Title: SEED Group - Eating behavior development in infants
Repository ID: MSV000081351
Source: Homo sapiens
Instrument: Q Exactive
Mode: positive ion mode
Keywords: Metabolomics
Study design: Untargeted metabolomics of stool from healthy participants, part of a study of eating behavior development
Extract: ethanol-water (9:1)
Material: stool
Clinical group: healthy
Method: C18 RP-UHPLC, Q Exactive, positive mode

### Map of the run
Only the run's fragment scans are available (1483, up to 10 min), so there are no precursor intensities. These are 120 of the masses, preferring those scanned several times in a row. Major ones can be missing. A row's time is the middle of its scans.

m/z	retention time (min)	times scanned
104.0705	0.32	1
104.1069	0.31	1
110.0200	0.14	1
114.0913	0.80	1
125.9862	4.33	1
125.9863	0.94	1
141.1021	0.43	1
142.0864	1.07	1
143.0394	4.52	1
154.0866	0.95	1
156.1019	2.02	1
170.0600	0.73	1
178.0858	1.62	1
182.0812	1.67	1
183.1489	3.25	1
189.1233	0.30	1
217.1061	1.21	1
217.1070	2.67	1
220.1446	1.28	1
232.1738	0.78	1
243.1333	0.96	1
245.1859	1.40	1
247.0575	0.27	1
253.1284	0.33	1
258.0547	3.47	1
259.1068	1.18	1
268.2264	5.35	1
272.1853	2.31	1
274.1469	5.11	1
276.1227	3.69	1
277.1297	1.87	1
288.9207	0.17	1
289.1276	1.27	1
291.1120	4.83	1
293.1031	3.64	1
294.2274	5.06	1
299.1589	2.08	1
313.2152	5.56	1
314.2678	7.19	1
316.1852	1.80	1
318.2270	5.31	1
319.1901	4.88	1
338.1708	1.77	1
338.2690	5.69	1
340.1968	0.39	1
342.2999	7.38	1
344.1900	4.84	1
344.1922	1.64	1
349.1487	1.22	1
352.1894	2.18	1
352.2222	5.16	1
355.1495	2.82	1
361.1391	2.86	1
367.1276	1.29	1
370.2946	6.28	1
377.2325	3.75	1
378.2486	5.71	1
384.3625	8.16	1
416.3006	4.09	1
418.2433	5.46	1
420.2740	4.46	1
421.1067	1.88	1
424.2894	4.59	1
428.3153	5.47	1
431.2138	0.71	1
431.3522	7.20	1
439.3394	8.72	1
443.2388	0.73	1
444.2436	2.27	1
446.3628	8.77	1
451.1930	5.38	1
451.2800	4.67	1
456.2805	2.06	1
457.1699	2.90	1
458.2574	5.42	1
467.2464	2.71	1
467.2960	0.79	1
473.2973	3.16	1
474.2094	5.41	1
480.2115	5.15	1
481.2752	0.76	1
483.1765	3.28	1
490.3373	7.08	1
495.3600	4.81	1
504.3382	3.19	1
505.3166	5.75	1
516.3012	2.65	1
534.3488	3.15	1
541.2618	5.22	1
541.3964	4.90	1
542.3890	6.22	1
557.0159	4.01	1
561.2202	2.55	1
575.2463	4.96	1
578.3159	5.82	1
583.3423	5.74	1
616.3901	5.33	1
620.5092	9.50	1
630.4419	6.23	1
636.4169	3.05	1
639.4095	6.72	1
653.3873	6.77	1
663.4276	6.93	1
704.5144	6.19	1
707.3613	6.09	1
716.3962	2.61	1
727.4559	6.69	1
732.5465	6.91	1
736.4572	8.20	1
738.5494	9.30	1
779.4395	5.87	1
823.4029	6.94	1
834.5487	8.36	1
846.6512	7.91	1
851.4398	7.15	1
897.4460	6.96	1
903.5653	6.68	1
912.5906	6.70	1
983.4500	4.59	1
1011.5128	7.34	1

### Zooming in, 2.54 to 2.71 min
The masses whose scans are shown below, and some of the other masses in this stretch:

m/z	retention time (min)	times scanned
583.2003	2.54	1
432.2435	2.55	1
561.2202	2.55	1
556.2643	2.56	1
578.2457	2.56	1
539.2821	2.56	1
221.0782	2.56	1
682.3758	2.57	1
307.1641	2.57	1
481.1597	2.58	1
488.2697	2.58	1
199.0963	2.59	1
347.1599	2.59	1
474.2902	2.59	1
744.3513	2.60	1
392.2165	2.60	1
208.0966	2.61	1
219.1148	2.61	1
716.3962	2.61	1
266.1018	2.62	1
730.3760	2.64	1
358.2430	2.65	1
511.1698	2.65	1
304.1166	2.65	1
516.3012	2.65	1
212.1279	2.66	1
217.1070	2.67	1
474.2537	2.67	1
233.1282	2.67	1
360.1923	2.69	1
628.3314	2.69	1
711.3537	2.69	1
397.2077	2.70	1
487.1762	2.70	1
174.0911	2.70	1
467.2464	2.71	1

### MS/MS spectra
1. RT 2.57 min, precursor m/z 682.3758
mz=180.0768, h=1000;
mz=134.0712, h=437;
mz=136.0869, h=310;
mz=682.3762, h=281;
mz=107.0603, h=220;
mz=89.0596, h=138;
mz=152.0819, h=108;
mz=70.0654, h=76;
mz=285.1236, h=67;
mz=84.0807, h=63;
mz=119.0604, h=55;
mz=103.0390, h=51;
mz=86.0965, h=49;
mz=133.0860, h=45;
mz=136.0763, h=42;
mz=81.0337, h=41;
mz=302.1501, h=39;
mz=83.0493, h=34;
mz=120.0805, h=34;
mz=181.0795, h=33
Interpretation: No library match. Formula: undetermined. By mass alone: 152.0819 C7H10N3O+, 136.0869 C7H10N3+, 134.0712 C7H8N3+, 119.0604 C7H7N2+, 107.0603 C6H7N2+, 103.0390 C4H7O3+, 89.0596 C4H9O2+, 84.0807 C5H10N+, 70.0654 C4H8N+.

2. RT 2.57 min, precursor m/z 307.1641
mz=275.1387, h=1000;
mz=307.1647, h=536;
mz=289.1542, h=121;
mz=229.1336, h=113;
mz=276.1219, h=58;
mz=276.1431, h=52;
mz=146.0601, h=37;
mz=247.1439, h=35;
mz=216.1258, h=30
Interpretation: Likely formula C16H22N2O4 ([M+H]+, ion C16H23N2O4+). Estimated probability 0.74.
Annotated peaks: 307.1647 precursor; 289.1542 C16H21N2O3+ (H2O lost); 276.1219 C15H18NO4+ (CH5N lost); 275.1387 C15H19N2O3+ (CH4O lost); 229.1336 C14H17N2O+ (C2H6O3 lost)

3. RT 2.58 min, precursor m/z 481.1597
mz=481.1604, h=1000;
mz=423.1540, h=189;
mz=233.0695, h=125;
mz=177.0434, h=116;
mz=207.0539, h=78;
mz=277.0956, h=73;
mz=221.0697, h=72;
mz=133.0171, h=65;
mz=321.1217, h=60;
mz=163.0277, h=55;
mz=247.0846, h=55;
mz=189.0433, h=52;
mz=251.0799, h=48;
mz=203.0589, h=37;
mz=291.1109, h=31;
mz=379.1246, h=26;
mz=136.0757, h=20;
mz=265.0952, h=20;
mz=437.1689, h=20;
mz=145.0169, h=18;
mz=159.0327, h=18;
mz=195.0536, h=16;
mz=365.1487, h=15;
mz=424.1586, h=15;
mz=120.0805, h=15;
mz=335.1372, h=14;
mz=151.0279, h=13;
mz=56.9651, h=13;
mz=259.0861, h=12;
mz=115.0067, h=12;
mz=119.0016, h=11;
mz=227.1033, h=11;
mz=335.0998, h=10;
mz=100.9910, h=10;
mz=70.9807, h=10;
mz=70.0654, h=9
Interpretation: Likely metal adduct ion. Estimated probability 0.63.

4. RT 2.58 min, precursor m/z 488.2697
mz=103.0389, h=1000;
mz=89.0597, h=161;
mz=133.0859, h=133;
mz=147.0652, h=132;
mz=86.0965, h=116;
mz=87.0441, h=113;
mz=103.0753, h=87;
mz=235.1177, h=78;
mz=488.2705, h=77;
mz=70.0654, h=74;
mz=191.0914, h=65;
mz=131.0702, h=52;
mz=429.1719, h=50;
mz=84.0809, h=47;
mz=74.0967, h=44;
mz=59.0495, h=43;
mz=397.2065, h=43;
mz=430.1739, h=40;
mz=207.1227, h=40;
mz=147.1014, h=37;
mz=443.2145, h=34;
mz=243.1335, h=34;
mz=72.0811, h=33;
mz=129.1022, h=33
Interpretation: Likely formula C20H38O12 ([M+NH4]+, ion C20H42NO12+). Estimated probability 0.87.
Annotated peaks: 488.2705 precursor; 397.2065 C17H33O10+ (C3H9NO2 lost); 235.1177 C10H19O6+; 191.0914 C8H15O5+; 147.0652 C6H11O4+; 131.0702 C6H11O3+; 103.0753 C5H11O2+; 103.0389 C4H7O3+; 89.0597 C4H9O2+; 87.0441 C4H7O2+; 59.0495 C3H7O+
Chance of each structure for C20H38O12 [M+NH4]+: 0.15 CCOC(=O)COCCOCCOCCOCCOCCOCCOCCOCC(=O)O (in silico); 0.13 COC(=O)CCOCCOCCOCCOCCOCCOCCOCCOCC(=O)O; 0.04 COC(=O)COCCOCCOCCOCCOCCOCCOCCOCC(=O)OC; 0.03 CC(=O)OCCOCCOCCOCCOCCOCCOCCOCCOCC(=O)O; 0.65 not listed

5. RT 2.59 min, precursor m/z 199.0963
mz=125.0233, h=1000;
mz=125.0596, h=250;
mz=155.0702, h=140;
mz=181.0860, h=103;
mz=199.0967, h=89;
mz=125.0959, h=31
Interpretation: Likely formula C10H14O4 ([M+H]+, ion C10H15O4+). Estimated probability 0.99.
Annotated peaks: 199.0967 precursor; 181.0860 C10H13O3+ (H2O lost); 155.0702 C8H11O3+ (C2H4O lost); 125.0596 C7H9O2+ (C3H6O2 lost); 125.0233 C6H5O3+ (C4H10O lost)
Chance of each structure for C10H14O4 [M+H]+: 0.45 Germicidin M, Cc1c(O)cc(C(C)C(C)O)oc1=O; 0.55 not listed

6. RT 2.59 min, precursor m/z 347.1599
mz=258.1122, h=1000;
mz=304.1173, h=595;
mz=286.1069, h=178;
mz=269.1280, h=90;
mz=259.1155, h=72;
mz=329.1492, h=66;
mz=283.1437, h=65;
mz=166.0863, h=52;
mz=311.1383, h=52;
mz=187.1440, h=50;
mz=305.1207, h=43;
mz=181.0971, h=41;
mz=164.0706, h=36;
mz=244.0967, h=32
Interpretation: Tentative composition C18H23N2O5+. Estimated probability 0.83.
Annotated peaks: 329.1492 C18H21N2O4+ (H2O lost); 311.1383 C18H19N2O3+ (2 H2O lost); 304.1173 C16H18NO5+ (C2H5N lost); 286.1069 C16H16NO4+ (C2H7NO lost); 283.1437 C17H19N2O2+ (CH2O2 + H2O lost); 269.1280 C16H17N2O2+ (C2H6O3 lost); 258.1122 C15H16NO3+ (C3H7NO2 lost); 181.0971 C9H13N2O2+ (C9H10O3 lost); 166.0863 C9H12NO2+ (C9H11NO3 lost)
Chance of each structure for C18H22N2O5 [M+H]+: 0.10 CCCC1=C(C(=O)OCC)C(c2ccc3c(c2)OCO3)NC(=O)N1C; 0.90 not listed

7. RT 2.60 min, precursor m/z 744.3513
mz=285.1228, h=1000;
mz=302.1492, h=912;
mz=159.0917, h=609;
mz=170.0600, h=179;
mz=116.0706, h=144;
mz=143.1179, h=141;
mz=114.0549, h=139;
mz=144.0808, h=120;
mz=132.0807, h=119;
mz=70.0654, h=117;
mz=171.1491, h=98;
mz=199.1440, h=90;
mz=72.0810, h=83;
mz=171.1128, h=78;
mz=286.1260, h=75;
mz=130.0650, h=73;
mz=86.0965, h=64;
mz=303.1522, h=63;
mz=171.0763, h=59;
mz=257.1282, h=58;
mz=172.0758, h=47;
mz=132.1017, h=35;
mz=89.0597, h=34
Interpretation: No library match. Tentative formulas, best first: C29H54N5O17+, score 0.09. By mass alone: 171.0763 C7H11N2O3+, 159.0917 C10H11N2+, 144.0808 C10H10N+, 143.1179 C7H15N2O+, 132.0807 C9H10N+, 130.0650 C9H8N+, 116.0706 C5H10NO2+, 114.0549 C5H8NO2+, 86.0965 C5H12N+, 72.0810 C4H10N+, 70.0654 C4H8N+.

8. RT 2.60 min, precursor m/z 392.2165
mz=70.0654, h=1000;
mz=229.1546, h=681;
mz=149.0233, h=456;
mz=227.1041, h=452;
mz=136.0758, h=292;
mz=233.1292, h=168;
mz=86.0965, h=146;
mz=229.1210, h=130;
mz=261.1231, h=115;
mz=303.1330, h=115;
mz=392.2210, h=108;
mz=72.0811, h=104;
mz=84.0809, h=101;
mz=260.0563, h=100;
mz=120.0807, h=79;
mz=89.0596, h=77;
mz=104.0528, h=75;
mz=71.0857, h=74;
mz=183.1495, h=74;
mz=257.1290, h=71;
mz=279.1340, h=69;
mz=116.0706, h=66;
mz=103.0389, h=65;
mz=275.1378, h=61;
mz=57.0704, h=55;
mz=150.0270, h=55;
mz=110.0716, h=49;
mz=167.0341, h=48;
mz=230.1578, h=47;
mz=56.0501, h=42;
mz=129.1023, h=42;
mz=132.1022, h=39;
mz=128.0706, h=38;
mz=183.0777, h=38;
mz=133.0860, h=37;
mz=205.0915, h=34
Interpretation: [M+H]+ of C20H29N3O5; a weak lead is Tyr-Pro-Ile, CCC(C)C(NC(=O)C1CCCN1C(=O)C(N)Cc1ccc(O)cc1)C(=O)O or something close to it. Estimated probability 0.52.
Annotated peaks: 392.2210 precursor; 303.1330 C16H19N2O4+ (C4H11NO lost); 279.1340 C14H19N2O4+ (C6H11NO lost); 275.1378 C15H19N2O3+ (C5H11NO2 lost); 261.1231 C14H17N2O3+ (C6H13NO2 lost); 257.1290 C15H17N2O2+ (C5H13NO3 lost); 233.1292 C13H17N2O2+ (C7H13NO3 lost); 229.1546 C11H21N2O3+ (C9H9NO2 lost); 229.1210 C13H15N3O+•; 183.1495 C10H19N2O+; 167.0341 C8H7O4+; 149.0233 C8H5O3+; 136.0758 C8H10NO+; 129.1023 C6H13N2O+; 120.0807 C8H10N+; 116.0706 C5H10NO2+; 110.0716 C5H8N3+; 103.0389 C4H7O3+; 86.0965 C5H12N+; 84.0809 C5H10N+; 72.0811 C4H10N+; 71.0857 C5H11+; 70.0654 C4H8N+; 57.0704 C4H9+; 56.0501 C3H6N+
Chance of each structure for C20H29N3O5 [M+H]+: 0.10 Tyr-Pro-Ile, CCC(C)C(NC(=O)C1CCCN1C(=O)C(N)Cc1ccc(O)cc1)C(=O)O; 0.04 Tyr-Pro-Leu, CC(C)CC(NC(=O)C1CCCN1C(=O)C(N)Cc1ccc(O)cc1)C(=O)O; 0.86 not listed

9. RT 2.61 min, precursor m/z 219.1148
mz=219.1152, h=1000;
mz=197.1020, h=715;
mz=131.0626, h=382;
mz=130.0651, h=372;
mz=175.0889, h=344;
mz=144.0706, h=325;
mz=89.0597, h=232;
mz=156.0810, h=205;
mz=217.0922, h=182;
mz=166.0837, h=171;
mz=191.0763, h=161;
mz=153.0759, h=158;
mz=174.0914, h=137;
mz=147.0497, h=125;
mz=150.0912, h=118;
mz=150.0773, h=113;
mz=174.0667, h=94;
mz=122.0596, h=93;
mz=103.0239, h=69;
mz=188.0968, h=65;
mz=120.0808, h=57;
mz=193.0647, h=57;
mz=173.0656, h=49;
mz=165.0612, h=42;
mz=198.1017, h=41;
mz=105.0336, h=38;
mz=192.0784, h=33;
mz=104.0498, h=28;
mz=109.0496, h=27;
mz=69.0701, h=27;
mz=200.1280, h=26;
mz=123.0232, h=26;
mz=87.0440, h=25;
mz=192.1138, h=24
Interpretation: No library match. Formula: undetermined. By mass alone: 156.0810 C11H10N+, 89.0597 C4H9O2+.

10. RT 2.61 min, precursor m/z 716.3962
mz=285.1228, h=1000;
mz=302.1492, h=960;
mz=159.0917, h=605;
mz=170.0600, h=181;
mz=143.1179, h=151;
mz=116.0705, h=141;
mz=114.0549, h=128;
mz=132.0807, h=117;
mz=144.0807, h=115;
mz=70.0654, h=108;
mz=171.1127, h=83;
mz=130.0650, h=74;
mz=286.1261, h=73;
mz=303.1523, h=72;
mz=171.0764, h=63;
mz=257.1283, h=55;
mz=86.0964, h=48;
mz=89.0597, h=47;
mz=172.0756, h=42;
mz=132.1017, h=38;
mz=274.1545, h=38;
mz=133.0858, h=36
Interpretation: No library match. Formula: undetermined. By mass alone: 171.0764 C7H11N2O3+, 159.0917 C10H11N2+, 144.0807 C10H10N+, 132.0807 C9H10N+, 130.0650 C9H8N+, 116.0705 C5H10NO2+, 114.0549 C5H8NO2+, 70.0654 C4H8N+.

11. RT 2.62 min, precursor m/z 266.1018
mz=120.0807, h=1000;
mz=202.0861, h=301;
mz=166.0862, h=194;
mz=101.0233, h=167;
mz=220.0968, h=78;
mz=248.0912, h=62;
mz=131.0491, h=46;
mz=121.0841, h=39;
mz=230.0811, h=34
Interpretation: Likely N-succinyl-phenylalanine, O=C(O)CCC(=O)NC(Cc1ccccc1)C(=O)O (C13H15NO5, [M+H]+). Estimated probability 0.74. Likely class: Carboxylic acids and derivatives.
Annotated peaks: 248.0912 C13H14NO4+ (H2O lost); 220.0968 C12H14NO3+ (CH2O2 lost); 202.0861 C12H12NO2+ (CH2O2 + H2O lost); 166.0862 C9H12NO2+ (*NC(Cc1ccccc1)C(=O)O); 131.0491 C9H7O+ (C4H9NO4 lost); 120.0807 C8H10N+ phenylalanine immonium; 101.0233 C4H5O3+ (*C(=O)CCC(=O)O)
Chance of each structure for C13H15NO5 [M+H]+: 0.74 N-succinyl-phenylalanine, O=C(O)CCC(=O)NC(Cc1ccccc1)C(=O)O; 0.26 not listed

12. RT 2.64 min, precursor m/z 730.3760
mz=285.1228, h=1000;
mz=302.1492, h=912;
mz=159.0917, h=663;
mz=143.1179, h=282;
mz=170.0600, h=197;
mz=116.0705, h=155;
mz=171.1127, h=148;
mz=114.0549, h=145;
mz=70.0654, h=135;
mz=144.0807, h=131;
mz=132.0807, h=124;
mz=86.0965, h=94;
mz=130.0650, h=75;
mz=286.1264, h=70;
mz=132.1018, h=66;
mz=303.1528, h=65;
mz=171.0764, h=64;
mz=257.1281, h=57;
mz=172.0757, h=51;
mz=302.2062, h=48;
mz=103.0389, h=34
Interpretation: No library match. Formula: undetermined. By mass alone: 171.0764 C7H11N2O3+, 159.0917 C10H11N2+, 144.0807 C10H10N+, 132.0807 C9H10N+, 130.0650 C9H8N+, 116.0705 C5H10NO2+, 114.0549 C5H8NO2+, 86.0965 C5H12N+, 70.0654 C4H8N+.

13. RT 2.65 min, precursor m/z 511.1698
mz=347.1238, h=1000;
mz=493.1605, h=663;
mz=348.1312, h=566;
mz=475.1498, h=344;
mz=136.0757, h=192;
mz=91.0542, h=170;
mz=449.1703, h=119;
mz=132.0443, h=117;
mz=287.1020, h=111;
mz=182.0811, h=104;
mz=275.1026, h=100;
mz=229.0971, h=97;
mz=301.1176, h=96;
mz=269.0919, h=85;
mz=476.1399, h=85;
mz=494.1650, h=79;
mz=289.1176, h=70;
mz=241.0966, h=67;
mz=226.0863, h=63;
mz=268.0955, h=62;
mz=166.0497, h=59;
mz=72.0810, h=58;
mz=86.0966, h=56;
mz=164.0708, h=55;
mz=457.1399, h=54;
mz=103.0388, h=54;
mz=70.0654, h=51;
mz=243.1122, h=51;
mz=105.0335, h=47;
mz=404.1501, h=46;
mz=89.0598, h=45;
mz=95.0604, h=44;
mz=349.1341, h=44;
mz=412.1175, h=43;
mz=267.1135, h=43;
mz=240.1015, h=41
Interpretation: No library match. Tentative formulas, best first: C26H27N2O9+, score 0.38. Neutral losses: H2O to 493.1605, 2 H2O to 475.1498. By mass alone: 136.0757 C8H10NO+, 103.0388 C4H7O3+, 91.0542 C7H7+, 86.0966 C5H12N+, 72.0810 C4H10N+, 70.0654 C4H8N+.

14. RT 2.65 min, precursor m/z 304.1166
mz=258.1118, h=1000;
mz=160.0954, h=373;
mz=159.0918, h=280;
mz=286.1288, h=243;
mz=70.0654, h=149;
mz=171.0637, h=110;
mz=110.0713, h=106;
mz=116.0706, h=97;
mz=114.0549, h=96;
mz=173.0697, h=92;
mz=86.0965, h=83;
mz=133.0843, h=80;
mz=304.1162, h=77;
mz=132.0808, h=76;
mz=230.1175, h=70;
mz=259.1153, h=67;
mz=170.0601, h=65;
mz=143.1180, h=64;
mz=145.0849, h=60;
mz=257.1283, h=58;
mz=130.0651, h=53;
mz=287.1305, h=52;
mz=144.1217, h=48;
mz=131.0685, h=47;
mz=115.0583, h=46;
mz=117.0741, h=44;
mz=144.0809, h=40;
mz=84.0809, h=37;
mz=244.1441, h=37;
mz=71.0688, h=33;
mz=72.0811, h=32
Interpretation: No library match. Formula: undetermined. Neutral losses: CH2O2 to 258.1118. By mass alone: 159.0918 C10H11N2+, 143.1180 C7H15N2O+, 132.0808 C9H10N+, 130.0651 C9H8N+, 116.0706 C5H10NO2+, 114.0549 C5H8NO2+, 110.0713 C5H8N3+, 86.0965 C5H12N+, 70.0654 C4H8N+.

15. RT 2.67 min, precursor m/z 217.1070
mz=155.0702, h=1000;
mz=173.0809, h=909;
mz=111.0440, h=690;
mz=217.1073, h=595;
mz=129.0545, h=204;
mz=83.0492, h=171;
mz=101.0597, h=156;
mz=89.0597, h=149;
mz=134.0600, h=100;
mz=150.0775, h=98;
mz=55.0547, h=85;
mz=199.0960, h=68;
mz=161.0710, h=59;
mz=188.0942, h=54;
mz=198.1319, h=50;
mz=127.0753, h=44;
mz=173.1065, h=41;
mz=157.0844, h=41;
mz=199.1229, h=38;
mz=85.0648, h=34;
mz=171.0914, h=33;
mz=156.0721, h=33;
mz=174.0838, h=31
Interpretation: [M+H]+ of C10H16O5; best candidate, uncertain: Lactone G (AA-DEG), O=C1CCCCC(=O)OCCOCCO1. Estimated probability 0.61.
Annotated peaks: 217.1073 precursor; 199.0960 C10H15O4+ (H2O lost); 173.0809 C8H13O4+ (C2H4O lost); 155.0702 C8H11O3+ (C2H6O2 lost); 129.0545 C6H9O3+ (C4H8O2 lost); 127.0753 C7H11O2+ (C3H6O3 lost); 111.0440 C6H7O2+ (C4H10O3 lost); 101.0597 C5H9O2+ (C5H8O3 lost); 89.0597 C4H9O2+ (C6H8O3 lost); 83.0492 C5H7O+ (C5H10O4 lost); 55.0547 C4H7+ (C6H10O5 lost)
Chance of each structure for C10H16O5 [M+H]+: 0.61 Lactone G (AA-DEG), O=C1CCCCC(=O)OCCOCCO1; 0.39 not listed

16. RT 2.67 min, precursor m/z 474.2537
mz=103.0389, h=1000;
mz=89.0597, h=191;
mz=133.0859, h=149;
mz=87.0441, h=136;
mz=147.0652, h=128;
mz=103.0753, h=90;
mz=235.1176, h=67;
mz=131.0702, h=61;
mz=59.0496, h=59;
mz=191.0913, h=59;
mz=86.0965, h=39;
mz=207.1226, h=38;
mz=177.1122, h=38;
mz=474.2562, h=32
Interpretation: Likely formula C19H36O12 ([M+NH4]+, ion C19H40NO12+). Estimated probability 0.88.
Annotated peaks: 474.2562 precursor; 235.1176 C10H19O6+; 191.0913 C8H15O5+; 147.0652 C6H11O4+; 131.0702 C6H11O3+; 103.0753 C5H11O2+; 103.0389 C4H7O3+; 89.0597 C4H9O2+; 87.0441 C4H7O2+; 59.0496 C3H7O+
Chance of each structure for C19H36O12 [M+NH4]+: 0.46 COC(=O)COCCOCCOCCOCCOCCOCCOCCOCC(=O)O; 0.54 not listed

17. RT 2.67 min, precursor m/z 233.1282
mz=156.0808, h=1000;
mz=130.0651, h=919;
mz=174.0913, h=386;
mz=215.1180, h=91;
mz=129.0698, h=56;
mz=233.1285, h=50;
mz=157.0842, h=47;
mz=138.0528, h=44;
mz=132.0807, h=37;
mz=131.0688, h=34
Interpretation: Ion formula C13H17N2O2+; adduct and structure open. Estimated probability 1.00.
Annotated peaks: 233.1285 precursor; 215.1180 C13H15N2O+ (H2O lost); 174.0913 C11H12NO+ (C2H5NO lost); 156.0808 C11H10N+ (C2H7NO2 lost); 130.0651 C9H8N+ (C4H9NO2 lost); 129.0698 C10H9+ (C3H8N2O2 lost)

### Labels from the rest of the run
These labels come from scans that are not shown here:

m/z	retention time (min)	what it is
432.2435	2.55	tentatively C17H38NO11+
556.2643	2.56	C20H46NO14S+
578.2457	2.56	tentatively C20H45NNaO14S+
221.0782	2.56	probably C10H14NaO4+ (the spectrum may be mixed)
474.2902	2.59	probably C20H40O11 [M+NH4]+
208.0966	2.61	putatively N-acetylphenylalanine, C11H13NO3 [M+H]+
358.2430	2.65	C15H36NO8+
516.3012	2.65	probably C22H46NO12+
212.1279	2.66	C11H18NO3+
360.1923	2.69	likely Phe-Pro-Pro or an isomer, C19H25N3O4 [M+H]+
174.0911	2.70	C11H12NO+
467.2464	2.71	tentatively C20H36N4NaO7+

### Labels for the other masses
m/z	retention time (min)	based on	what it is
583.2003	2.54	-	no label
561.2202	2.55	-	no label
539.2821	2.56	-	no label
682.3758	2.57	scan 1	no label
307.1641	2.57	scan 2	probably C16H22N2O4 [M+H]+
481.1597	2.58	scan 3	probably a metal adduct ion
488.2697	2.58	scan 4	probably C20H38O12 [M+NH4]+
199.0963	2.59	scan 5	probably C10H14O4 [M+H]+
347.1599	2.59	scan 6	tentatively C18H23N2O5+
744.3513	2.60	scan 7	no label
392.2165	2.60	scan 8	tentatively Tyr-Pro-Ile or an isomer, C20H29N3O5 [M+H]+
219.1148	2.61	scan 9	no label
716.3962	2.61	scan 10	no label
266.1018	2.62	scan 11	likely N-succinyl-phenylalanine, C13H15NO5 [M+H]+
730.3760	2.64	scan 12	no label
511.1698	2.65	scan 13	no label
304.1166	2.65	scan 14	no label
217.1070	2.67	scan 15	tentatively Lactone G (AA-DEG), C10H16O5 [M+H]+, usually a lab contaminant
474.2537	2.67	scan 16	probably C19H36O12 [M+NH4]+
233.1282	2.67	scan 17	C13H17N2O2+
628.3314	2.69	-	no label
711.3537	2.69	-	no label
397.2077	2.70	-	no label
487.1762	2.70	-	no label